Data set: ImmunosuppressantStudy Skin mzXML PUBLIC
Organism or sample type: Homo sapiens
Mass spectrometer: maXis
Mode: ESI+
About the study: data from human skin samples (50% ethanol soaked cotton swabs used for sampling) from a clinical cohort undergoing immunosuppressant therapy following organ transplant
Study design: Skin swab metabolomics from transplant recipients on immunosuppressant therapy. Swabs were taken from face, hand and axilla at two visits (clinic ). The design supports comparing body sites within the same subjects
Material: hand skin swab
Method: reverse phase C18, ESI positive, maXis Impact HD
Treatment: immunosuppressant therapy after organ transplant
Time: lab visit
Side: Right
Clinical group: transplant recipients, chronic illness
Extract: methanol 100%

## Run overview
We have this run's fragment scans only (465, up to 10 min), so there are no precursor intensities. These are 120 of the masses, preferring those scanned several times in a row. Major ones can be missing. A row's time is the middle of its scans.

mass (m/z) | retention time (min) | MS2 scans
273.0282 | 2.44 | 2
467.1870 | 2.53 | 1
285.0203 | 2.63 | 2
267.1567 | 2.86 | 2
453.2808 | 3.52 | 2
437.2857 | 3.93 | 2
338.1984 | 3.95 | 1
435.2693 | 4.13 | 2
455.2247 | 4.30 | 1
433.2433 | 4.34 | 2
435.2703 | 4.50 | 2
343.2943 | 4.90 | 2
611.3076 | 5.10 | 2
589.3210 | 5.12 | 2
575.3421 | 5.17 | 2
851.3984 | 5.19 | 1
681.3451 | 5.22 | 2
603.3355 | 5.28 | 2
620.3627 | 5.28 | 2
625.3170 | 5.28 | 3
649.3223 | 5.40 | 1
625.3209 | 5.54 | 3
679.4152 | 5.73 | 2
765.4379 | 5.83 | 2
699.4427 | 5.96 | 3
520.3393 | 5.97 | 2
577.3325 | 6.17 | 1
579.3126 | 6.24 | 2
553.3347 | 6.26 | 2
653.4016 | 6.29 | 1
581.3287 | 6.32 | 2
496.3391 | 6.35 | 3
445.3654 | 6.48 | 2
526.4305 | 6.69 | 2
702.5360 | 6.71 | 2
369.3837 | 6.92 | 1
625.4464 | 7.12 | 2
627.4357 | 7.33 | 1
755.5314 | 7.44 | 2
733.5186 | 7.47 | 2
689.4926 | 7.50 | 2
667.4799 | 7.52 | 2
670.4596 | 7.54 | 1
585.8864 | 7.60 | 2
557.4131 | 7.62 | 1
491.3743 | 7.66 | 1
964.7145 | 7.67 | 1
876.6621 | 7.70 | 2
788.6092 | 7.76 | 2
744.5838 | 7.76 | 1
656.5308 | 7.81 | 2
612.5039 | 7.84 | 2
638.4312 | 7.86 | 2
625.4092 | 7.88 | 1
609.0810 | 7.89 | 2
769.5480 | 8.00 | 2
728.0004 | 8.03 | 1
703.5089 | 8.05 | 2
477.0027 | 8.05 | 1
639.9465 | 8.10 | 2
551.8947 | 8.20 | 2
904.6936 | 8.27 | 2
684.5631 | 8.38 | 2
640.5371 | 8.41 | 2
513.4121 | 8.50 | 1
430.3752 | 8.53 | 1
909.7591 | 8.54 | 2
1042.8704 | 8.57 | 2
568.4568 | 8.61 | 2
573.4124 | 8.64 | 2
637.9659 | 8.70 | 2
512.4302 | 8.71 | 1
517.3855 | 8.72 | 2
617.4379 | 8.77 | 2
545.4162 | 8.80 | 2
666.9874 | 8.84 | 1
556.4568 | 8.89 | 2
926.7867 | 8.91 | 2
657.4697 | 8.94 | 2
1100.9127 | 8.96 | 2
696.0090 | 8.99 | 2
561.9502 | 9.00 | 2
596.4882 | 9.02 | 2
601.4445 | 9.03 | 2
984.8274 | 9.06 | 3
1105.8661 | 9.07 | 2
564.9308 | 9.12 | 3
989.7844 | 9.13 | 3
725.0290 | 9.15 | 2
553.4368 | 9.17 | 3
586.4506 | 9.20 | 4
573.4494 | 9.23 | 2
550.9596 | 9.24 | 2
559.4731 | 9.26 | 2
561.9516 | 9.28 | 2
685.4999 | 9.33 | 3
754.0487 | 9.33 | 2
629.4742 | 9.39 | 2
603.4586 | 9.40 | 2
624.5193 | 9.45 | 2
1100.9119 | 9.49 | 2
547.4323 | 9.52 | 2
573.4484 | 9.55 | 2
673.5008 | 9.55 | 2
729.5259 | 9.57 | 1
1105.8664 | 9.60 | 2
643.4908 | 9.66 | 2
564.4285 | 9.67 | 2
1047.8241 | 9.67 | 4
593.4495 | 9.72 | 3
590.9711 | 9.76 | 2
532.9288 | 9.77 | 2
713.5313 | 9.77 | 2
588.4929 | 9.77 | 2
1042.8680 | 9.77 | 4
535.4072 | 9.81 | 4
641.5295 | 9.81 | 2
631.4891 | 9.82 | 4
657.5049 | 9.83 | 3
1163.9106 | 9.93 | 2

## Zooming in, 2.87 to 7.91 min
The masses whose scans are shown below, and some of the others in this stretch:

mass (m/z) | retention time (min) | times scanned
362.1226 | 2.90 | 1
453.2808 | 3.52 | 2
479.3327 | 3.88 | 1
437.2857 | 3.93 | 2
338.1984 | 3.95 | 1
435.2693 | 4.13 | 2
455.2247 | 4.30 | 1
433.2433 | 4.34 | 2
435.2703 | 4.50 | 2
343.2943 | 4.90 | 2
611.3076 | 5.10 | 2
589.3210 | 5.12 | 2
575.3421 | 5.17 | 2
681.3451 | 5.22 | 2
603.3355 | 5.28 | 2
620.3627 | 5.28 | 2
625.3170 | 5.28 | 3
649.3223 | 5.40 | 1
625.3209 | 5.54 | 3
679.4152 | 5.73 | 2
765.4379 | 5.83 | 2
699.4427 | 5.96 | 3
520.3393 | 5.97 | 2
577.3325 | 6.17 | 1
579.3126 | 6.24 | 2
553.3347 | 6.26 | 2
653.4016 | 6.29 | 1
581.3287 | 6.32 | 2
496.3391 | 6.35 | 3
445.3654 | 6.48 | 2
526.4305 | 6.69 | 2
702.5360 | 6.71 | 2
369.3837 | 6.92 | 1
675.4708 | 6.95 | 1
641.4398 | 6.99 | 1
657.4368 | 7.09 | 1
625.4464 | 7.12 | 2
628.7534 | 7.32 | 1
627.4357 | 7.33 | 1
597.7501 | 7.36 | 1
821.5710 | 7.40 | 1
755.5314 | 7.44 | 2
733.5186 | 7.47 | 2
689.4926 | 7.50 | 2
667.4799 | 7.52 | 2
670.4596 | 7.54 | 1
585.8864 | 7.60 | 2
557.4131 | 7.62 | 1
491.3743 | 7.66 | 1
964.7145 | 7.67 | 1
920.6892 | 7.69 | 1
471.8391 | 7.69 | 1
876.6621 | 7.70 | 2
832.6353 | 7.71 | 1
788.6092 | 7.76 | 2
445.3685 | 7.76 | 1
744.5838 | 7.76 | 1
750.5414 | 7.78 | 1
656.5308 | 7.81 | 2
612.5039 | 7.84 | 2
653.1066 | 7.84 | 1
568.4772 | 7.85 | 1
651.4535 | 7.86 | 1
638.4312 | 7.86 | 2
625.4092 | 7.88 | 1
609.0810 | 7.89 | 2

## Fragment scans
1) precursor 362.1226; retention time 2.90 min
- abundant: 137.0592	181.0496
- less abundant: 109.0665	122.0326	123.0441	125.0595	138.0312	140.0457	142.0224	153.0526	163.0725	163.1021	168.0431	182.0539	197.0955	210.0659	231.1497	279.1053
Ion formula probably C18H20NO7+. (p = 0.78).
Annotated peaks:
123.0441: C7H7O2+
125.0595: C7H9O2+
137.0592: C8H9O2+
138.0312: C7H6O3+•
181.0496: C9H9O4+
197.0955: C14H13O+

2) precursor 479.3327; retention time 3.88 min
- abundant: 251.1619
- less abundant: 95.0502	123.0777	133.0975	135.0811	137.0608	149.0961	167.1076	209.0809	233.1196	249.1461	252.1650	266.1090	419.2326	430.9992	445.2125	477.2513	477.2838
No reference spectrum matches. No formula scored well. By mass alone: 167.1076 C10H15O2+, 137.0608 C8H9O2+, 135.0811 C9H11O+.

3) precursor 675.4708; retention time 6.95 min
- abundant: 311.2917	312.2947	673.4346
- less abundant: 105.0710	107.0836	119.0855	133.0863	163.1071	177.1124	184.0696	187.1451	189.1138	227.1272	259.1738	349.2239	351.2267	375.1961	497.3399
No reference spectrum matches. No formula scored well. By mass alone: 163.1071 C6H15N2O3+, 133.0863 C6H13O3+, 119.0855 C9H11+. Commonly read as 133.0863 (polyethylene glycol unit), though other structures fit.

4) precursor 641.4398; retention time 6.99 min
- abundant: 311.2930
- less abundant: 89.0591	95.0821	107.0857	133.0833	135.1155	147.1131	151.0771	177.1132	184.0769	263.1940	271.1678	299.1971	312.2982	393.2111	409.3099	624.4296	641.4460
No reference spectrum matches. No formula scored well. By mass alone: 107.0857 C8H11+, 89.0591 C4H9O2+.

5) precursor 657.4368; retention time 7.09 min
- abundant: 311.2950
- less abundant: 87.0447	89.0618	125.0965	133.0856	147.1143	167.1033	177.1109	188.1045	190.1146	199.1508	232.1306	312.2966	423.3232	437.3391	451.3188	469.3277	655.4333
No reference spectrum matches. No formula scored well. By mass alone: 125.0965 C8H13O+, 87.0447 C4H7O2+.

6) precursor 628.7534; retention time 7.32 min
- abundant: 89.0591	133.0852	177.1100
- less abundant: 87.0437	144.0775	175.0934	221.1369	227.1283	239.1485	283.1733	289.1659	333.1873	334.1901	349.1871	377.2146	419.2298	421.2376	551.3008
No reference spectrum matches. No formula scored well. By mass alone: 89.0591 C4H9O2+, 87.0437 C4H7O2+. Commonly read as 89.0591 (polyethylene glycol unit), though other structures fit.

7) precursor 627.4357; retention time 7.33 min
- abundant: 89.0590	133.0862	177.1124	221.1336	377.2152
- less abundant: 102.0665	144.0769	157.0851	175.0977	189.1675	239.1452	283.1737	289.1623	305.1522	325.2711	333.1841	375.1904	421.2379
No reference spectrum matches. No formula scored well. By mass alone: 133.0862 C6H13O3+, 89.0590 C4H9O2+. Commonly read as 133.0862 (polyethylene glycol unit), 89.0590 (polyethylene glycol unit), though other structures fit.

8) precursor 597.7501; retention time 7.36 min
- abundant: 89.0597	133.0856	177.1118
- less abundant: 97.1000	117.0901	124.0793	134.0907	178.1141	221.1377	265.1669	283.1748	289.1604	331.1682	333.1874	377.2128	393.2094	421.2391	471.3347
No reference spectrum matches. No formula scored well. By mass alone: 89.0597 C4H9O2+. Commonly read as 89.0597 (polyethylene glycol unit), though other structures fit.

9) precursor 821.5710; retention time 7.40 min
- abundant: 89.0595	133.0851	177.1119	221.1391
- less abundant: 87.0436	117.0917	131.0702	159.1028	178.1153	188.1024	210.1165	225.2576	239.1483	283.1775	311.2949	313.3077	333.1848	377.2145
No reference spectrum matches. No formula scored well. By mass alone: 117.0917 C6H13O2+, 89.0595 C4H9O2+, 87.0436 C4H7O2+. Commonly read as 89.0595 (polyethylene glycol unit), though other structures fit.

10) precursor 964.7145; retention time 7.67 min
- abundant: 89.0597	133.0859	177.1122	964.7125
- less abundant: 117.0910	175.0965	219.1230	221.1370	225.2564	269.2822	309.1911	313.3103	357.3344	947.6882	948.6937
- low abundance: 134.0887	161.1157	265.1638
Tentatively CCCCCCCCCCCCCCCCOCCOCCOCCOCCOCCOCCOCCOCCOCCOCCOCCOCCOCCOCCOCCOCCO or a related isomer (C48H98O17, [M+NH4]+). (p = 0.51).
Structure candidates for C48H98O17 [M+NH4]+, most likely first:
CCCCCCCCCCCCCCCCOCCOCCOCCOCCOCCOCCOCCOCCOCCOCCOCCOCCOCCOCCOCCOCCO 26%
none of these 74%
Annotated peaks:
89.0597: C4H9O2+
117.0910: C6H13O2+
133.0859: C6H13O3+
175.0965: C8H15O4+
177.1122: C8H17O4+
219.1230: C10H19O5+
221.1370: C10H21O5+
225.2564: C16H33+
265.1638: C12H25O6+
309.1911: C14H29O7+
313.3103: C20H41O2+
357.3344: C22H45O3+
947.6882: C48H99O17+ (NH3 lost)
964.7125: precursor

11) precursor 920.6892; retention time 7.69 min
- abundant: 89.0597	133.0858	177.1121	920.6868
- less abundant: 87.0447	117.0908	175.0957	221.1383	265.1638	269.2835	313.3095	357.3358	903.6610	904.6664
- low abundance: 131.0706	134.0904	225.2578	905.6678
Ion C46H98NO16+, likely [M+NH4]+ of C46H94O16; structure open. (p = 0.83).
Structure candidates for C46H94O16 [M+NH4]+, most likely first:
CCCCCCCCCCCCCCCCOCCOCCOCCOCCOCCOCCOCCOCCOCCOCCOCCOCCOCCOCCOCCO 22%
none of these 78%
Annotated peaks:
87.0447: C4H7O2+
89.0597: C4H9O2+
117.0908: C6H13O2+
131.0706: C6H11O3+
133.0858: C6H13O3+
175.0957: C8H15O4+
177.1121: C8H17O4+
221.1383: C10H21O5+
225.2578: C16H33+
265.1638: C12H25O6+
269.2835: C18H37O+
313.3095: C20H41O2+
357.3358: C22H45O3+
903.6610: C46H95O16+ (NH3 lost)
920.6868: precursor

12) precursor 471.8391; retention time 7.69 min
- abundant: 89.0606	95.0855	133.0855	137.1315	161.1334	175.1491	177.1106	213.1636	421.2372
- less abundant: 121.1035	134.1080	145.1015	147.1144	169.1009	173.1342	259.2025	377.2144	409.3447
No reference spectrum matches. No formula scored well. By mass alone: 169.1009 C13H13+, 161.1334 C12H17+, 145.1015 C11H13+, 95.0855 C7H11+, 89.0606 C4H9O2+. Commonly read as 89.0606 (polyethylene glycol unit), though other structures fit.

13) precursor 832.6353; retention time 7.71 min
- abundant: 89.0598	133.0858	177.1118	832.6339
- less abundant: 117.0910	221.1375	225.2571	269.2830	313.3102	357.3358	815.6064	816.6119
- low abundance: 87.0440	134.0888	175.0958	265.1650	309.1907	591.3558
Ion C42H90NO14+, likely [M+NH4]+ of C42H86O14; structure open. (p = 0.82).
Structure candidates for C42H86O14 [M+NH4]+, most likely first:
CCCCCCCCCCCCCCCCOCCOCCOCCOCCOCCOCCOCCOCCOCCOCCOCCOCCOCCO 26%
none of these 74%
Annotated peaks:
87.0440: C4H7O2+
89.0598: C4H9O2+
117.0910: C6H13O2+
133.0858: C6H13O3+
175.0958: C8H15O4+
177.1118: C8H17O4+
221.1375: C10H21O5+
225.2571: C16H33+
265.1650: C12H25O6+
269.2830: C18H37O+
309.1907: C14H29O7+
313.3102: C20H41O2+
357.3358: C22H45O3+
591.3558: C26H55O14+
815.6064: C42H87O14+ (NH3 lost)
832.6339: precursor

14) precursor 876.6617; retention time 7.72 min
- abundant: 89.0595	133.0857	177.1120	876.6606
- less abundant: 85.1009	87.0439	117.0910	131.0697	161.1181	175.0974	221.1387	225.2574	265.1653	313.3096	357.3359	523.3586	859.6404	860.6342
Tentatively CCCCCCCCCCCCCCCCOCCOCCOCCOCCOCCOCCOCCOCCOCCOCCOCCOCCOCCOCCO or a related isomer (C44H90O15, [M+NH4]+). (p = 0.51).
Structure candidates for C44H90O15 [M+NH4]+, most likely first:
CCCCCCCCCCCCCCCCOCCOCCOCCOCCOCCOCCOCCOCCOCCOCCOCCOCCOCCOCCO 33%
none of these 67%
Annotated peaks:
85.1009: C6H13+
87.0439: C4H7O2+
89.0595: C4H9O2+
117.0910: C6H13O2+
131.0697: C6H11O3+
133.0857: C6H13O3+
161.1181: C8H17O3+
175.0974: C8H15O4+
177.1120: C8H17O4+
221.1387: C10H21O5+
225.2574: C16H33+
265.1653: C12H25O6+
313.3096: C20H41O2+
357.3359: C22H45O3+
859.6404: C44H91O15+ (NH3 lost)
860.6342: C43H90NO15+ (CH4 lost)
876.6606: precursor

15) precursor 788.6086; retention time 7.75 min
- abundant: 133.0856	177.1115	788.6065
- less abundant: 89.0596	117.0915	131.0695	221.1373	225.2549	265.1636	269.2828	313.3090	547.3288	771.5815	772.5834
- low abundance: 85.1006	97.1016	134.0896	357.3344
Tentatively CCCCCCCCCCCCCCCCOCCOCCOCCOCCOCCOCCOCCOCCOCCOCCOCCOCCO or a related isomer (C40H82O13, [M+NH4]+). (p = 0.53).
Annotated peaks:
85.1006: C6H13+
89.0596: C4H9O2+
97.1016: C7H13+
117.0915: C6H13O2+
131.0695: C6H11O3+
133.0856: C6H13O3+
177.1115: C8H17O4+
221.1373: C10H21O5+
265.1636: C12H25O6+
269.2828: C18H37O+
313.3090: C20H41O2+
357.3344: C22H45O3+
771.5815: C40H83O13+ (NH3 lost)
788.6065: precursor

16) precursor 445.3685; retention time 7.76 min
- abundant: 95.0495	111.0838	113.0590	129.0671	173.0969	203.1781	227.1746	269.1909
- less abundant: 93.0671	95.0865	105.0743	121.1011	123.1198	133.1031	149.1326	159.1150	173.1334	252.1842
Ion formula probably C29H49O3+. Some main peaks are unassigned, so the spectrum may be mixed.

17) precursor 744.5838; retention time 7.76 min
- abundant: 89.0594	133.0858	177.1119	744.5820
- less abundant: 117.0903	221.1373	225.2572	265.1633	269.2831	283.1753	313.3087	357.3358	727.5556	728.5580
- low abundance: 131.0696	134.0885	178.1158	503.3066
Ion C38H82NO12+, likely [M+NH4]+ of C38H78O12; structure open. (p = 0.88).
Structure candidates for C38H78O12 [M+NH4]+, most likely first:
CCCCCCCCCCCCCCCCOCCOCCOCCOCCOCCOCCOCCOCCOCCOCCOCCO 49%
none of these 51%
Annotated peaks:
89.0594: C4H9O2+
117.0903: C6H13O2+
131.0696: C6H11O3+
133.0858: C6H13O3+
177.1119: C8H17O4+
221.1373: C10H21O5+
225.2572: C16H33+
265.1633: C12H25O6+
269.2831: C18H37O+
283.1753: C12H27O7+
313.3087: C20H41O2+
357.3358: C22H45O3+
503.3066: C22H47O12+
727.5556: C38H79O12+ (NH3 lost)
744.5820: precursor

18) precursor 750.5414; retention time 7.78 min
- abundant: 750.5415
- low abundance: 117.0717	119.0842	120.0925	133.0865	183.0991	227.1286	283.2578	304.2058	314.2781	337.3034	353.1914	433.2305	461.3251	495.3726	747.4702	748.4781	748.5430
Ion formula probably C43H77NO7P+.

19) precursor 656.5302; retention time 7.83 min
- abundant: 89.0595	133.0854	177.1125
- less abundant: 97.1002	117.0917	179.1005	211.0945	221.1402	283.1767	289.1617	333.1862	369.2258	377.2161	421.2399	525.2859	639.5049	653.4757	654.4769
Ion formula probably C34H74NO10+. (p = 0.75).
Annotated peaks:
97.1002: C7H13+
117.0917: C6H13O2+
283.1767: C12H27O7+
639.5049: C34H71O10+ (NH3 lost)

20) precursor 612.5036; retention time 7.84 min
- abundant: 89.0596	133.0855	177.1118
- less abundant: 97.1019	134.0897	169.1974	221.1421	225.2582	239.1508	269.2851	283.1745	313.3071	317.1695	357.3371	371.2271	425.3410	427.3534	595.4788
Tentatively CCCCCCCCCCCCCCCCOCCOCCOCCOCCOCCOCCOCCOCCO or a related isomer (C32H66O9, [M+NH4]+). (p = 0.68).
Annotated peaks:
97.1019: C7H13+
221.1421: C13H19NO2+•
225.2582: C16H33+
239.1508: C13H21NO3+•
269.2851: C18H37O+
283.1745: C12H27O7+
371.2271: C16H35O9+
595.4788: C32H67O9+ (NH3 lost)

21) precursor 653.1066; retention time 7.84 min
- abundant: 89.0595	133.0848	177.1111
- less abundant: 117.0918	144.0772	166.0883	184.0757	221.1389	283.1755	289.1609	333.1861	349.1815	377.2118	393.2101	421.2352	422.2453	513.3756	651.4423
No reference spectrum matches. No formula scored well. By mass alone: 117.0918 C6H13O2+, 89.0595 C4H9O2+. Commonly read as 89.0595 (polyethylene glycol unit), though other structures fit.

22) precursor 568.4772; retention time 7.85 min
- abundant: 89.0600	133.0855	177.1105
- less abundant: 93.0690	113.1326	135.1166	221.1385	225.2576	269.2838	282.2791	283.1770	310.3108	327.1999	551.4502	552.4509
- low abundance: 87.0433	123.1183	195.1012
Ion formula probably C30H66NO8+. (p = 0.68).
Structure candidates for C30H62O8 [M+NH4]+, most likely first:
CCCCCCCCCCCCCCCCOCCOCCOCCOCCOCCOCCOCCO 43%
none of these 57%
Annotated peaks:
87.0433: C4H7O2+
93.0690: C7H9+
113.1326: C8H17+
135.1166: C10H15+
195.1012: C11H15O3+
225.2576: C16H33+
269.2838: C18H37O+
282.2791: C18H36NO+
283.1770: C12H27O7+
310.3108: C20H40NO+
327.1999: C14H31O8+
551.4502: C30H63O8+ (NH3 lost)

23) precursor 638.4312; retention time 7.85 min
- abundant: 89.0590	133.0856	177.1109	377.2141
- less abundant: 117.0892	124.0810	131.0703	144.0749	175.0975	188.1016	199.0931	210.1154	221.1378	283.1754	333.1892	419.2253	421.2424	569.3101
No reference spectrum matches. No formula scored well. By mass alone: 89.0590 C4H9O2+. Commonly read as 89.0590 (polyethylene glycol unit), though other structures fit.

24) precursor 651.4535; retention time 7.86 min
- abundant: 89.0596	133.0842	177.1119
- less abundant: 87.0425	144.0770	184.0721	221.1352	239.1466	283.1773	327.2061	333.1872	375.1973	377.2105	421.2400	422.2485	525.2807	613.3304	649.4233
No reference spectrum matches. No formula scored well. By mass alone: 89.0596 C4H9O2+. Commonly read as 89.0596 (polyethylene glycol unit), though other structures fit.

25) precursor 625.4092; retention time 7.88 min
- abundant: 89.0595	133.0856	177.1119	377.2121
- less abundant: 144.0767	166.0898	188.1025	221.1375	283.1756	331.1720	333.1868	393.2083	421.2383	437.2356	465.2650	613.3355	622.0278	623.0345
Ion formula probably C38H57O7+. (p = 0.51).
Annotated peaks:
283.1756: C12H27O7+
333.1868: C23H25O2+
377.2121: C25H29O3+
393.2083: C25H29O4+
421.2383: C27H33O4+
465.2650: C29H37O5+

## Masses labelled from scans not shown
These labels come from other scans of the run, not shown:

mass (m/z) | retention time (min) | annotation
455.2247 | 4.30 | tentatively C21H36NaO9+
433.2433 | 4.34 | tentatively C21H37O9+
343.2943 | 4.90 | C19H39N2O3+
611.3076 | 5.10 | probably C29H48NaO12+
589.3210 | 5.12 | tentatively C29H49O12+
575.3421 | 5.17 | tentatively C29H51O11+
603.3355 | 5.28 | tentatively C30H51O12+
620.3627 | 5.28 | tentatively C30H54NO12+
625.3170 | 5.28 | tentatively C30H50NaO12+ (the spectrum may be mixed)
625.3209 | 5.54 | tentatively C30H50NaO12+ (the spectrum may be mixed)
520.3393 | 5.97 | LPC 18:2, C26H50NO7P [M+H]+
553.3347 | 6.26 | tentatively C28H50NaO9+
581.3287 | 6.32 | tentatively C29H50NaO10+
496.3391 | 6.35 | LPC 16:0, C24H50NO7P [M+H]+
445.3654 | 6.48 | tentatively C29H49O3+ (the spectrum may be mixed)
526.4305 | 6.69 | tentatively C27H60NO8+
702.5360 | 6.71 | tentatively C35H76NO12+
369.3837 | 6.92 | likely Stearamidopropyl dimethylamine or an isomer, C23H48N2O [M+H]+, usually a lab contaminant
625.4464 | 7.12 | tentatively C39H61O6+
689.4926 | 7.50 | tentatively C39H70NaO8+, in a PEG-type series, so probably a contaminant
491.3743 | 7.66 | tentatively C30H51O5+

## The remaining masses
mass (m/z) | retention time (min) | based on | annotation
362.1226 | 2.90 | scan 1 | tentatively C18H20NO7+
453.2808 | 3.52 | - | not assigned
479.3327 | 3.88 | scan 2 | not assigned
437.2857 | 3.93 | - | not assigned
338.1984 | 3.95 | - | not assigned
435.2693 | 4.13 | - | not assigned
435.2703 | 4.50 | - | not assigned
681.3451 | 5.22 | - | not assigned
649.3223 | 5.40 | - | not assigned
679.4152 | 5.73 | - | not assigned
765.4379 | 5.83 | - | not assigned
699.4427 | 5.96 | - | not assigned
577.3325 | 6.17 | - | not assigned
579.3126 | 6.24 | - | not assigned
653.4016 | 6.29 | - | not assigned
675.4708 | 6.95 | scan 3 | not assigned
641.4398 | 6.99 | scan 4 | not assigned
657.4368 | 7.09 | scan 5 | not assigned
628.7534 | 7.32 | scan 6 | not assigned
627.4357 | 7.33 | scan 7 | not assigned
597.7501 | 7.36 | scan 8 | not assigned
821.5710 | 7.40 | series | probably an ethoxylated polymer, one of a series 44.026 Da apart in neutral mass
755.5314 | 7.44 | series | probably an ethoxylated polymer, one of a series 44.026 Da apart in neutral mass
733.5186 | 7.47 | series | probably an ethoxylated polymer, one of a series 44.026 Da apart in neutral mass
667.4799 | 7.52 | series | probably an ethoxylated polymer, one of a series 44.026 Da apart in neutral mass
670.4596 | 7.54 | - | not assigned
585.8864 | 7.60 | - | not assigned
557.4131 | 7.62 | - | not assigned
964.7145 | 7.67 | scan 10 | tentatively CCCCCCCCCCCCCCCCOCCOCCOCCOCCOCCOCCOCCOCCOCCOCCOCCOCCOCCOCCOCCOCCO or an isomer, C48H98O17 [M+NH4]+, usually a lab contaminant
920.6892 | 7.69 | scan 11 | probably C46H94O16 [M+NH4]+, in a PEG-type series, so probably a contaminant
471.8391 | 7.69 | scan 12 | not assigned
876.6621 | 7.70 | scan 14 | tentatively CCCCCCCCCCCCCCCCOCCOCCOCCOCCOCCOCCOCCOCCOCCOCCOCCOCCOCCOCCO or an isomer, C44H90O15 [M+NH4]+, usually a lab contaminant
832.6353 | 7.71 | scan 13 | probably C42H86O14 [M+NH4]+, in a PEG-type series, so probably a contaminant
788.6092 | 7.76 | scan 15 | tentatively CCCCCCCCCCCCCCCCOCCOCCOCCOCCOCCOCCOCCOCCOCCOCCOCCOCCO or an isomer, C40H82O13 [M+NH4]+, usually a lab contaminant
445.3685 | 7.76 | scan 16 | tentatively C29H49O3+ (the spectrum may be mixed)
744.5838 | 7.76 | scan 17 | probably C38H78O12 [M+NH4]+, in a PEG-type series, so probably a contaminant
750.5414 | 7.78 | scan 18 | tentatively C43H77NO7P+
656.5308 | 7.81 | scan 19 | tentatively C34H74NO10+, in a PEG-type series, so probably a contaminant
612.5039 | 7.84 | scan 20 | tentatively CCCCCCCCCCCCCCCCOCCOCCOCCOCCOCCOCCOCCOCCO or an isomer, C32H66O9 [M+NH4]+, usually a lab contaminant
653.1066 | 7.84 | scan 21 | not assigned
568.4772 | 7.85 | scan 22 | tentatively C30H66NO8+, in a PEG-type series, so probably a contaminant
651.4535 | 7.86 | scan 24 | not assigned
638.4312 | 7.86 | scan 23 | not assigned
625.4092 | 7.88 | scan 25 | tentatively C38H57O7+
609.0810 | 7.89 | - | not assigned